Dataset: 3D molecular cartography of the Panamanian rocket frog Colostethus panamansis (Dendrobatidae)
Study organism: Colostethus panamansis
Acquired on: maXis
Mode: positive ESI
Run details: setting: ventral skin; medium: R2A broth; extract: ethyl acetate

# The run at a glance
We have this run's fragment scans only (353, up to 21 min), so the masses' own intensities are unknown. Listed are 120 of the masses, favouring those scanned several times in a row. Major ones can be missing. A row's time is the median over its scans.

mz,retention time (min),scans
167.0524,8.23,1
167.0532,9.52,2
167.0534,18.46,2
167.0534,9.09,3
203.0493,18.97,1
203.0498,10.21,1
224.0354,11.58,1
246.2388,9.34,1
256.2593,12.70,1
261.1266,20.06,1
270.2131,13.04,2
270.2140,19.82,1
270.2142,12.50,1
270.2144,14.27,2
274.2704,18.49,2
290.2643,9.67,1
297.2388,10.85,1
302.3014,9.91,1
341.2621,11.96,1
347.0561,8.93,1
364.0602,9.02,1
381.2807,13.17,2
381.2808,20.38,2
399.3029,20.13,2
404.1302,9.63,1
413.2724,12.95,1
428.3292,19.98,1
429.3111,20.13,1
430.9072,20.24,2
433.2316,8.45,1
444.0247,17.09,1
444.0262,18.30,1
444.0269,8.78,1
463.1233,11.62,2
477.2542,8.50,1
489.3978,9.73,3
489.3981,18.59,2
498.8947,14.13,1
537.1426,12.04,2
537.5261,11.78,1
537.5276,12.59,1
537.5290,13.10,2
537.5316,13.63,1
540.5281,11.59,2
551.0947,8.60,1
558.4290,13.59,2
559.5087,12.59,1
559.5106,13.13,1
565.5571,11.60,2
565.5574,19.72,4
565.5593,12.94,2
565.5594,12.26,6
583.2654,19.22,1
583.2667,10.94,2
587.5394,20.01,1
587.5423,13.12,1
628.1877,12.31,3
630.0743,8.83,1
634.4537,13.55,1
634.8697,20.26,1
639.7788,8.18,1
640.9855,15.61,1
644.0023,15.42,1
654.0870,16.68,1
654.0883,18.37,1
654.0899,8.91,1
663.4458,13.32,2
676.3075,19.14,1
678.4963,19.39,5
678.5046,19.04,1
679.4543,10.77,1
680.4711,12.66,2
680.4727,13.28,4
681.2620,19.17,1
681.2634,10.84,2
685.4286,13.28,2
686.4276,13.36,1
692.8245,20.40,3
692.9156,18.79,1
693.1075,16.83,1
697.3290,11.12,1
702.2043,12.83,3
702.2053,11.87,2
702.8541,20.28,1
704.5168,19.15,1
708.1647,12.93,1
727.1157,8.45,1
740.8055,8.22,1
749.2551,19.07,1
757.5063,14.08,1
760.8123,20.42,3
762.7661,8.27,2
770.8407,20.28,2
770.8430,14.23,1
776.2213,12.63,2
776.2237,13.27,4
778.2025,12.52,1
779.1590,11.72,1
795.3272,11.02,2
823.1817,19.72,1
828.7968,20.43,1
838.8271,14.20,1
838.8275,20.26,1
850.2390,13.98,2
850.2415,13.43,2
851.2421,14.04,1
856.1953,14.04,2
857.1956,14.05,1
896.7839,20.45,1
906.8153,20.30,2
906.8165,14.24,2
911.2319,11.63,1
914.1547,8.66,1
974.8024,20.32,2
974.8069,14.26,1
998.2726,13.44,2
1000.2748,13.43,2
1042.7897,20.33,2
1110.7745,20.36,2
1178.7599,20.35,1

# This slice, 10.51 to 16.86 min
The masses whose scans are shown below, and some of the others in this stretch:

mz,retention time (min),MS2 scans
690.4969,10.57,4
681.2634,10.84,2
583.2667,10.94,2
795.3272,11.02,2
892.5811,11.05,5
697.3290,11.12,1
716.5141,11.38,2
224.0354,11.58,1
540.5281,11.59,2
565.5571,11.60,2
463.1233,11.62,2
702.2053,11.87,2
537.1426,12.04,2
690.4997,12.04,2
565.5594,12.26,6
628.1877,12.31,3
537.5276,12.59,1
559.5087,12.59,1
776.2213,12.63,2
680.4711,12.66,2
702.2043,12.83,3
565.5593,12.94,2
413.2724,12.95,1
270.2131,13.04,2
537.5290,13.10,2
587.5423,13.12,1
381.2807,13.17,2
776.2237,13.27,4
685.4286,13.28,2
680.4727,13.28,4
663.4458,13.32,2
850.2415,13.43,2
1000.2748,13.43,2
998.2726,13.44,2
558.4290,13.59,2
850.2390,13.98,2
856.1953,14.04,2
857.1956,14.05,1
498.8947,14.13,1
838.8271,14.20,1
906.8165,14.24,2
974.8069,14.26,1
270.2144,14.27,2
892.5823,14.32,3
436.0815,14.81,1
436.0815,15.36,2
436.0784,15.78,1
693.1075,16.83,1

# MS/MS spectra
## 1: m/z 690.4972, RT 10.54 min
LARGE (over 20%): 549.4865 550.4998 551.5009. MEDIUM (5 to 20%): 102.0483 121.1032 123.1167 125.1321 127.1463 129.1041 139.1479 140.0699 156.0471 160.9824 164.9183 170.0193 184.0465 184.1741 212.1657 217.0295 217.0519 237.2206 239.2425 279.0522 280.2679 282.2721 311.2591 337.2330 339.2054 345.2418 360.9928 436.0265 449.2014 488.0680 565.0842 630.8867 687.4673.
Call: Low-mass fragments fit 139.1479 C10H19+, 129.1041 C6H13N2O+, 127.1463 C9H19+, 125.1321 C9H17+.

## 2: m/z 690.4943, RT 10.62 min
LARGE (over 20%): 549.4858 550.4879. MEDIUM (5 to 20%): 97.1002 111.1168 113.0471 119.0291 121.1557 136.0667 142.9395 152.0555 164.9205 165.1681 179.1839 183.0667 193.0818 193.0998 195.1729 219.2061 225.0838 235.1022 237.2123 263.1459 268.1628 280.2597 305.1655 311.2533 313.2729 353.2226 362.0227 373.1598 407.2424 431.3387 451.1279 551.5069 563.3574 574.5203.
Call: Low-mass fragments fit 111.1168 C8H15+, 97.1002 C7H13+.

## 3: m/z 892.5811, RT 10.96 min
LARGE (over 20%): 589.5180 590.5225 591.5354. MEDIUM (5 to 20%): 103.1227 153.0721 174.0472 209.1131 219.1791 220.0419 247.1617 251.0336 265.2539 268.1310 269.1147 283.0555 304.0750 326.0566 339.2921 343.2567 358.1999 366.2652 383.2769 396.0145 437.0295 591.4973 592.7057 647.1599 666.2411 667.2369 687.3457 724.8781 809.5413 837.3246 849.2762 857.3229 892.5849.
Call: Best ion formula, uncertain: C46H87NO13P+. This scan alone may not settle the call.
Annotated peaks:
265.2539 C18H33O+
366.2652 C21H36NO4+
589.5180 C38H69O4+
590.5225 C34H73NO4P+
591.4973 C37H67O5+
591.5354 C38H71O4+
892.5849 C46H87NO13P+ (precursor)

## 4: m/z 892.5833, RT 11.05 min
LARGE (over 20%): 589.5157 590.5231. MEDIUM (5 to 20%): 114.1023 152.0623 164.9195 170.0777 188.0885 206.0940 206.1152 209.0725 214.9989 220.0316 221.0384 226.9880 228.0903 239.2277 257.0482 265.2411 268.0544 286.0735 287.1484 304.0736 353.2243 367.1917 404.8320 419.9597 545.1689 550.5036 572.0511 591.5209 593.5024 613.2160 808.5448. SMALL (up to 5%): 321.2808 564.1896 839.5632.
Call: Best ion formula, uncertain: C46H87NO13P+. This scan alone may not settle the call.
Annotated peaks:
257.0482 C7H13O10+
286.0735 C15H12NO5+
287.1484 C14H23O6+
321.2808 C21H37O2+
590.5231 C34H73NO4P+
808.5448 C45H79NO9P+
839.5632 C43H84O13P+ (loss of C3H3N)

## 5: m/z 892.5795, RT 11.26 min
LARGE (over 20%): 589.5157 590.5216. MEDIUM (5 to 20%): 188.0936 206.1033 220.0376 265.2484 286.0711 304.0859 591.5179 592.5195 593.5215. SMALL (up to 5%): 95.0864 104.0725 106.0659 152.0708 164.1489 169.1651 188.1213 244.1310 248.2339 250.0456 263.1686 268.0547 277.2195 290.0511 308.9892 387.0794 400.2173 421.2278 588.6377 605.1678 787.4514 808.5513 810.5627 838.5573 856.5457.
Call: Best ion formula, uncertain: C46H87NO13P+.
Annotated peaks:
152.0708 C8H10NO2+
188.0936 C8H14NO4+
206.1033 C8H16NO5+
593.5215 C34H74O5P+
810.5627 C45H81NO9P+
838.5573 C46H81NO10P+ (loss of 3 H2O)

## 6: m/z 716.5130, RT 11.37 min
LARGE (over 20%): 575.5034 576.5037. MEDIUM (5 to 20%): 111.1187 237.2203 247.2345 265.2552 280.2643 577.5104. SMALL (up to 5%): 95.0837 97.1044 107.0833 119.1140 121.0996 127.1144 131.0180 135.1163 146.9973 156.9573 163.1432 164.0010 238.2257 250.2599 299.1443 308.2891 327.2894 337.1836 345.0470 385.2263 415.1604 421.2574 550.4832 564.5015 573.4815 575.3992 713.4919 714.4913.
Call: The ion is C39H75NO8P+. Likely class: Glycerophospholipids.
Annotated peaks:
111.1187 C8H15+
237.2203 C16H29O+
265.2552 C18H33O+
280.2643 C18H34NO+
550.4832 C34H64NO4+ (loss of C5H11O4P)
575.5034 C37H67O4+ (loss of C2H8NO4P)

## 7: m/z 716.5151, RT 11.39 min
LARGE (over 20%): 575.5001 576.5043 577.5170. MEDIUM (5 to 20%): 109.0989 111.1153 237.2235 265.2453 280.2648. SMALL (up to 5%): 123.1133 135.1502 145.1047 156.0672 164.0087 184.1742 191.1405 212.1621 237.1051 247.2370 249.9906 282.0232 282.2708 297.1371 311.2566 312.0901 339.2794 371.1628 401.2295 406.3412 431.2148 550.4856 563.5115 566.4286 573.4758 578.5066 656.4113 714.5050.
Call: Best ion formula, uncertain: C39H75NO8P+.
Annotated peaks:
111.1153 C8H15+
212.1621 C12H22NO2+
237.2235 C16H29O+
280.2648 C18H34NO+
575.5001 C37H67O4+ (loss of C2H8NO4P)

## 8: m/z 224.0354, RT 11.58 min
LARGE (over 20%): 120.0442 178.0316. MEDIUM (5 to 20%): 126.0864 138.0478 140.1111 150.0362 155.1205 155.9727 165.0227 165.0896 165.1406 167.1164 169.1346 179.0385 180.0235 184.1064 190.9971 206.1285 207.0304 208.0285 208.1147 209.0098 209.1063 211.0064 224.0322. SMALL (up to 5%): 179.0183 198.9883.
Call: Ion C10H10NO3S+, likely [M+H]+ of C10H9NO3S; structure open. This scan alone may not settle the call.
Ranked candidates for C10H9NO3S [M+H]+:
0.16 Dihydroaeruginoic acid, O=C(O)C1CSC(c2ccccc2O)=N1
0.84 none of these
Annotated peaks:
120.0442 C7H6NO+ (loss of C3H4O2S)
150.0362 C8H8NS+ (loss of C2H2O3)
178.0316 C9H8NOS+ (loss of CH2O2)
179.0183 C9H7O2S+ (loss of CH3NO)

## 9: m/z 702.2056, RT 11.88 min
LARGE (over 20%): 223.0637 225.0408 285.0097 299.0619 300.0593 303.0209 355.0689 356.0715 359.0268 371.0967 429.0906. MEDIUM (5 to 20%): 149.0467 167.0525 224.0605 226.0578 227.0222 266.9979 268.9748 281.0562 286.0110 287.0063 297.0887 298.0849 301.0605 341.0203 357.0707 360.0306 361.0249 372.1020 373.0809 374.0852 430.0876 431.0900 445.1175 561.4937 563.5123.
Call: Reads as siloxane background ion.

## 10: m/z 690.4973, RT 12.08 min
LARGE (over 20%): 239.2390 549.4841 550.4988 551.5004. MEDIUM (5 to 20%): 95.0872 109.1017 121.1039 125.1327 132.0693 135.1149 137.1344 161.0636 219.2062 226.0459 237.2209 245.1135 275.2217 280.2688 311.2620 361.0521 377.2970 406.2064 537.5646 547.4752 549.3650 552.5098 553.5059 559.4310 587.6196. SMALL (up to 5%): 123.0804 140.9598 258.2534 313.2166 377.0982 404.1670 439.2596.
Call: Low-mass fragments fit 137.1344 C10H17+, 125.1327 C9H17+, 109.1017 C8H13+, 95.0872 C7H11+.

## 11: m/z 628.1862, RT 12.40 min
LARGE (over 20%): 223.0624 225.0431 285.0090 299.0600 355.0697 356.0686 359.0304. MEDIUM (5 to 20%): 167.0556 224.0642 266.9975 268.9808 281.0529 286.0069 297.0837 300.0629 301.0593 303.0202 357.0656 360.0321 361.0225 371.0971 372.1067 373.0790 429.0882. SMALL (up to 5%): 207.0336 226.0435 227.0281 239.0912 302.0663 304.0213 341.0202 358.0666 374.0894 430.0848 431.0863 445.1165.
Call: Precursor ion composition C27H34NO16+; no structure assigned.
Annotated peaks:
167.0556 C5H11O6+
266.9975 C7H7O11+
285.0090 C7H9O12+
286.0069 C6H8NO12+
297.0837 C10H17O10+
299.0600 C9H15O11+
356.0686 C7H18NO15+
357.0656 C11H17O13+
371.0971 C16H19O10+
372.1067 C19H18NO7+
373.0790 C15H17O11+
429.0882 C14H21O15+ (loss of C13H13NO)
430.0848 C13H20NO15+ (loss of C14H14O)

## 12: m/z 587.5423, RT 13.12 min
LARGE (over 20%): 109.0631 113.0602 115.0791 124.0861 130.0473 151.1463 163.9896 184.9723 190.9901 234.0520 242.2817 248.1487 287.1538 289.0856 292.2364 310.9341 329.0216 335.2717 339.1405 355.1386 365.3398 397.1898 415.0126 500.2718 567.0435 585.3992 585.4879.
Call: Best ion formula, uncertain: C36H72N2NaO2+. This ion alone may not settle the call.

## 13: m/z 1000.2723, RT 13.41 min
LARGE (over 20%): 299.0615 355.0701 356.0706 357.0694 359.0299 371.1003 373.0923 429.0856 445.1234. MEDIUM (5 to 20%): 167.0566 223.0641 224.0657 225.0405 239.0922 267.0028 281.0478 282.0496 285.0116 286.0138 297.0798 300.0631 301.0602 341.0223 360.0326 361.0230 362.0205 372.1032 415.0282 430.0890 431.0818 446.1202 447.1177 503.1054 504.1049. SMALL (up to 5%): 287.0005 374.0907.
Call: Reads as siloxane background ion.

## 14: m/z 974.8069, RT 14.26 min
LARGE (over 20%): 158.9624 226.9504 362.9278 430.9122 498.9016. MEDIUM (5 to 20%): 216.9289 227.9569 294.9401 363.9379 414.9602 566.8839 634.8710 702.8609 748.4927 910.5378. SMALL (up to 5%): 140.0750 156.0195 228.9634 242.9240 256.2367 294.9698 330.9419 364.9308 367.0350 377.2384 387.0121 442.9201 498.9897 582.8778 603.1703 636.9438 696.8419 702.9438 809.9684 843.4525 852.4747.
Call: Reads as salt cluster ion. This scan alone may not settle the call.

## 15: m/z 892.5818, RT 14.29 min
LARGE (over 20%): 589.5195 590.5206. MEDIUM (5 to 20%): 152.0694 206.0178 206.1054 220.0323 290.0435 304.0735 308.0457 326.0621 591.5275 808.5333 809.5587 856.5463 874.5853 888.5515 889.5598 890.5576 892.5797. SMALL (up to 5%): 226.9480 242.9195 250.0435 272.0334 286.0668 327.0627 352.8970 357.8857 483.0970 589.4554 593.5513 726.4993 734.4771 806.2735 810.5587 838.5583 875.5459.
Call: A weak lead: PI 37:3, C46H83O13P, [M+NH4]+. This scan alone may not settle the call.
Annotated peaks:
152.0694 C8H10NO2+
589.5195 C38H69O4+
808.5333 C41H79NO12P+ (loss of C5H8O)
809.5587 C42H82O12P+ (loss of C4H5NO)
874.5853 C46H85NO12P+ (loss of H2O)

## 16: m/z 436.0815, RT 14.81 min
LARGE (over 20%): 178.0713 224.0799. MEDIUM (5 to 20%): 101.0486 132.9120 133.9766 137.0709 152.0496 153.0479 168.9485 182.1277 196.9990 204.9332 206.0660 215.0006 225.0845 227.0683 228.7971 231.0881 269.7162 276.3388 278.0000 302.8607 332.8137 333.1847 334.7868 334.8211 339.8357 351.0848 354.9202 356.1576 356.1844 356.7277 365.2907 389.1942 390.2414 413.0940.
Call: Candidate ion formulas, none certain: C18H18N3O8S+, score 0.10.

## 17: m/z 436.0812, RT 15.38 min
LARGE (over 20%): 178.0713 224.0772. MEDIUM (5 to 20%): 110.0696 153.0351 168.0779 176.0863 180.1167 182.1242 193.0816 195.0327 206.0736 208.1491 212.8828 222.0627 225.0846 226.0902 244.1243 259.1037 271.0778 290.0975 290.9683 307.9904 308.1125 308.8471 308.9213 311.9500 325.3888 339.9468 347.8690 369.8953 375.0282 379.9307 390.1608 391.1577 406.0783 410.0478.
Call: [M+H]+ of C13H18N5O10P; a weak lead is CC(Nc1nc2c(ncn2C2OC(COP(=O)(O)O)C(O)C2O)c(=O)[nH]1)C(=O)O or something close to it. This scan alone may not settle the call.
Ranked candidates for C13H18N5O10P [M+H]+:
0.27 CC(Nc1nc2c(ncn2C2OC(COP(=O)(O)O)C(O)C2O)c(=O)[nH]1)C(=O)O
0.03 CC(=O)C(O)Nc1nc2c(ncn2C2OC(COP(=O)(O)O)C(O)C2O)c(=O)[nH]1
0.03 CC(Nc1nc2c(ncn2C2OC(COP(=O)(O)O)C(O)C2O)c(=O)[nH]1)OC=O
0.67 none of these
Annotated peaks:
110.0696 C5H8N3+
193.0816 C6H13N2O5+
226.0902 C7H16NO7+
307.9904 C7H7N3O9P+ (loss of C6H12N2O)
406.0783 C12H17N5O9P+ (loss of CH2O)

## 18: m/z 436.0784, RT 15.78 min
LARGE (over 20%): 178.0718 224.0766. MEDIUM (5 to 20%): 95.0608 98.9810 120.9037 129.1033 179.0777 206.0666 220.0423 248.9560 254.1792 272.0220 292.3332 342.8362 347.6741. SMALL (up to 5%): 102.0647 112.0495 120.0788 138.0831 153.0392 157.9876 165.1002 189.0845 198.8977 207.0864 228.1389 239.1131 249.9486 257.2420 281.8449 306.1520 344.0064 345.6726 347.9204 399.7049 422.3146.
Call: No annotation.

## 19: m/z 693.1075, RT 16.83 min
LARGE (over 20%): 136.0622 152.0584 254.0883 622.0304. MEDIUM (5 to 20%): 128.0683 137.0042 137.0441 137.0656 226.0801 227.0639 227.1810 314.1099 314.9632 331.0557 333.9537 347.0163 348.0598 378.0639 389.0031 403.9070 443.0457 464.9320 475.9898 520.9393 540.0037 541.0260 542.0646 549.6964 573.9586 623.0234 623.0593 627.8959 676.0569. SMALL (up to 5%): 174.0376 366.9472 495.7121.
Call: Unassigned.

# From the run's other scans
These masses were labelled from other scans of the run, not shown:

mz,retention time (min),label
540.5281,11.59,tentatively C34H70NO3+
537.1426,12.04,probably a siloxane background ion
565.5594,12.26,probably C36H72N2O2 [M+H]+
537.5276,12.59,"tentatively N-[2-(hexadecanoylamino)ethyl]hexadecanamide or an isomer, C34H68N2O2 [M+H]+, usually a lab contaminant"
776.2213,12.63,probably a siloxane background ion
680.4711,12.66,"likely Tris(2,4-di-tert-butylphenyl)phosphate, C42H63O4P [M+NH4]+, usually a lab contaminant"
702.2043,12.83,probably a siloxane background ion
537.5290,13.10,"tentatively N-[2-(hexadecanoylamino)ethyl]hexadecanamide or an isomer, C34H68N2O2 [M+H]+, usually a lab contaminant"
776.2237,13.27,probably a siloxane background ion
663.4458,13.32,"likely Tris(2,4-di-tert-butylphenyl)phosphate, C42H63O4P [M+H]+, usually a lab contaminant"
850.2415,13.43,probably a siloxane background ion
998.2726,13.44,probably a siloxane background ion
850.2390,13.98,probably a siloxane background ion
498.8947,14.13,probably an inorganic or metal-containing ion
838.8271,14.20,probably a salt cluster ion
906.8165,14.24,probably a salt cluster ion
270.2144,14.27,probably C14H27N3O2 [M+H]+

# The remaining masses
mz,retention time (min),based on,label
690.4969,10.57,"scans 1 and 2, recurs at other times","no label (perhaps background, or a peak's tail)"
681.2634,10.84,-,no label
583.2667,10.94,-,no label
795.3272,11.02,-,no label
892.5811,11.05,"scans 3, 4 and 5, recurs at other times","tentatively C46H87NO13P+ (perhaps background, or a peak's tail)"
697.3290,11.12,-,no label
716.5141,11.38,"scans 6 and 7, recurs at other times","C39H75NO8P+ (perhaps background, or a peak's tail)"
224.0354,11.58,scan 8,probably C10H9NO3S [M+H]+
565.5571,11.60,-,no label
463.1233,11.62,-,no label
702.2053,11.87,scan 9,probably a siloxane background ion
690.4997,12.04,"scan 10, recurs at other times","no label (perhaps background, or a peak's tail)"
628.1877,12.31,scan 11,C27H34NO16+
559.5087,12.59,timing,"probably [M+Na]+ of the molecule that gives 537.5276 (tentatively N-[2-(hexadecanoylamino)ethyl]hexadecanamide or an isomer), usually a lab contaminant"
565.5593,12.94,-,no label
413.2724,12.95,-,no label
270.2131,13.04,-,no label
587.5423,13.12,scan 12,tentatively C36H72N2NaO2+
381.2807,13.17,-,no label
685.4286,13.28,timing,"probably [M+Na]+ of the molecule that gives 663.4458 (likely Tris(2,4-di-tert-butylphenyl)phosphate), usually a lab contaminant"
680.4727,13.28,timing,"probably [M+NH4]+ of the molecule that gives 663.4458 (likely Tris(2,4-di-tert-butylphenyl)phosphate), usually a lab contaminant"
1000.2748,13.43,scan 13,probably a siloxane background ion
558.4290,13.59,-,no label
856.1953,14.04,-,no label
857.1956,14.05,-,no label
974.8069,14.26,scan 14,probably a salt cluster ion
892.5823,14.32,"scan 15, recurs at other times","tentatively PI 37:3, C46H83O13P [M+NH4]+ (perhaps background, or a peak's tail)"
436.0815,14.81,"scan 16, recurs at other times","no label (perhaps background, or a peak's tail)"
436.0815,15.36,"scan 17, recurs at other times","tentatively CC(Nc1nc2c(ncn2C2OC(COP(=O)(O)O)C(O)C2O)c(=O)[nH]1)C(=O)O or an isomer, C13H18N5O10P [M+H]+ (perhaps background, or a peak's tail)"
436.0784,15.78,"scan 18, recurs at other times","no label (perhaps background, or a peak's tail)"
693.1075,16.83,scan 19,no label

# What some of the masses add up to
- At 12.59 min, 2 masses probably come from one molecule, tentatively N-[2-(hexadecanoylamino)ethyl]hexadecanamide or an isomer (C34H68N2O2), usually a lab contaminant: 537.5276 [M+H]+ and 559.5087 [M+Na]+.
- At 13.32 min, 3 masses probably come from one molecule, likely Tris(2,4-di-tert-butylphenyl)phosphate (C42H63O4P), usually a lab contaminant: 663.4458 [M+H]+, 685.4286 [M+Na]+ and 680.4727 [M+NH4]+.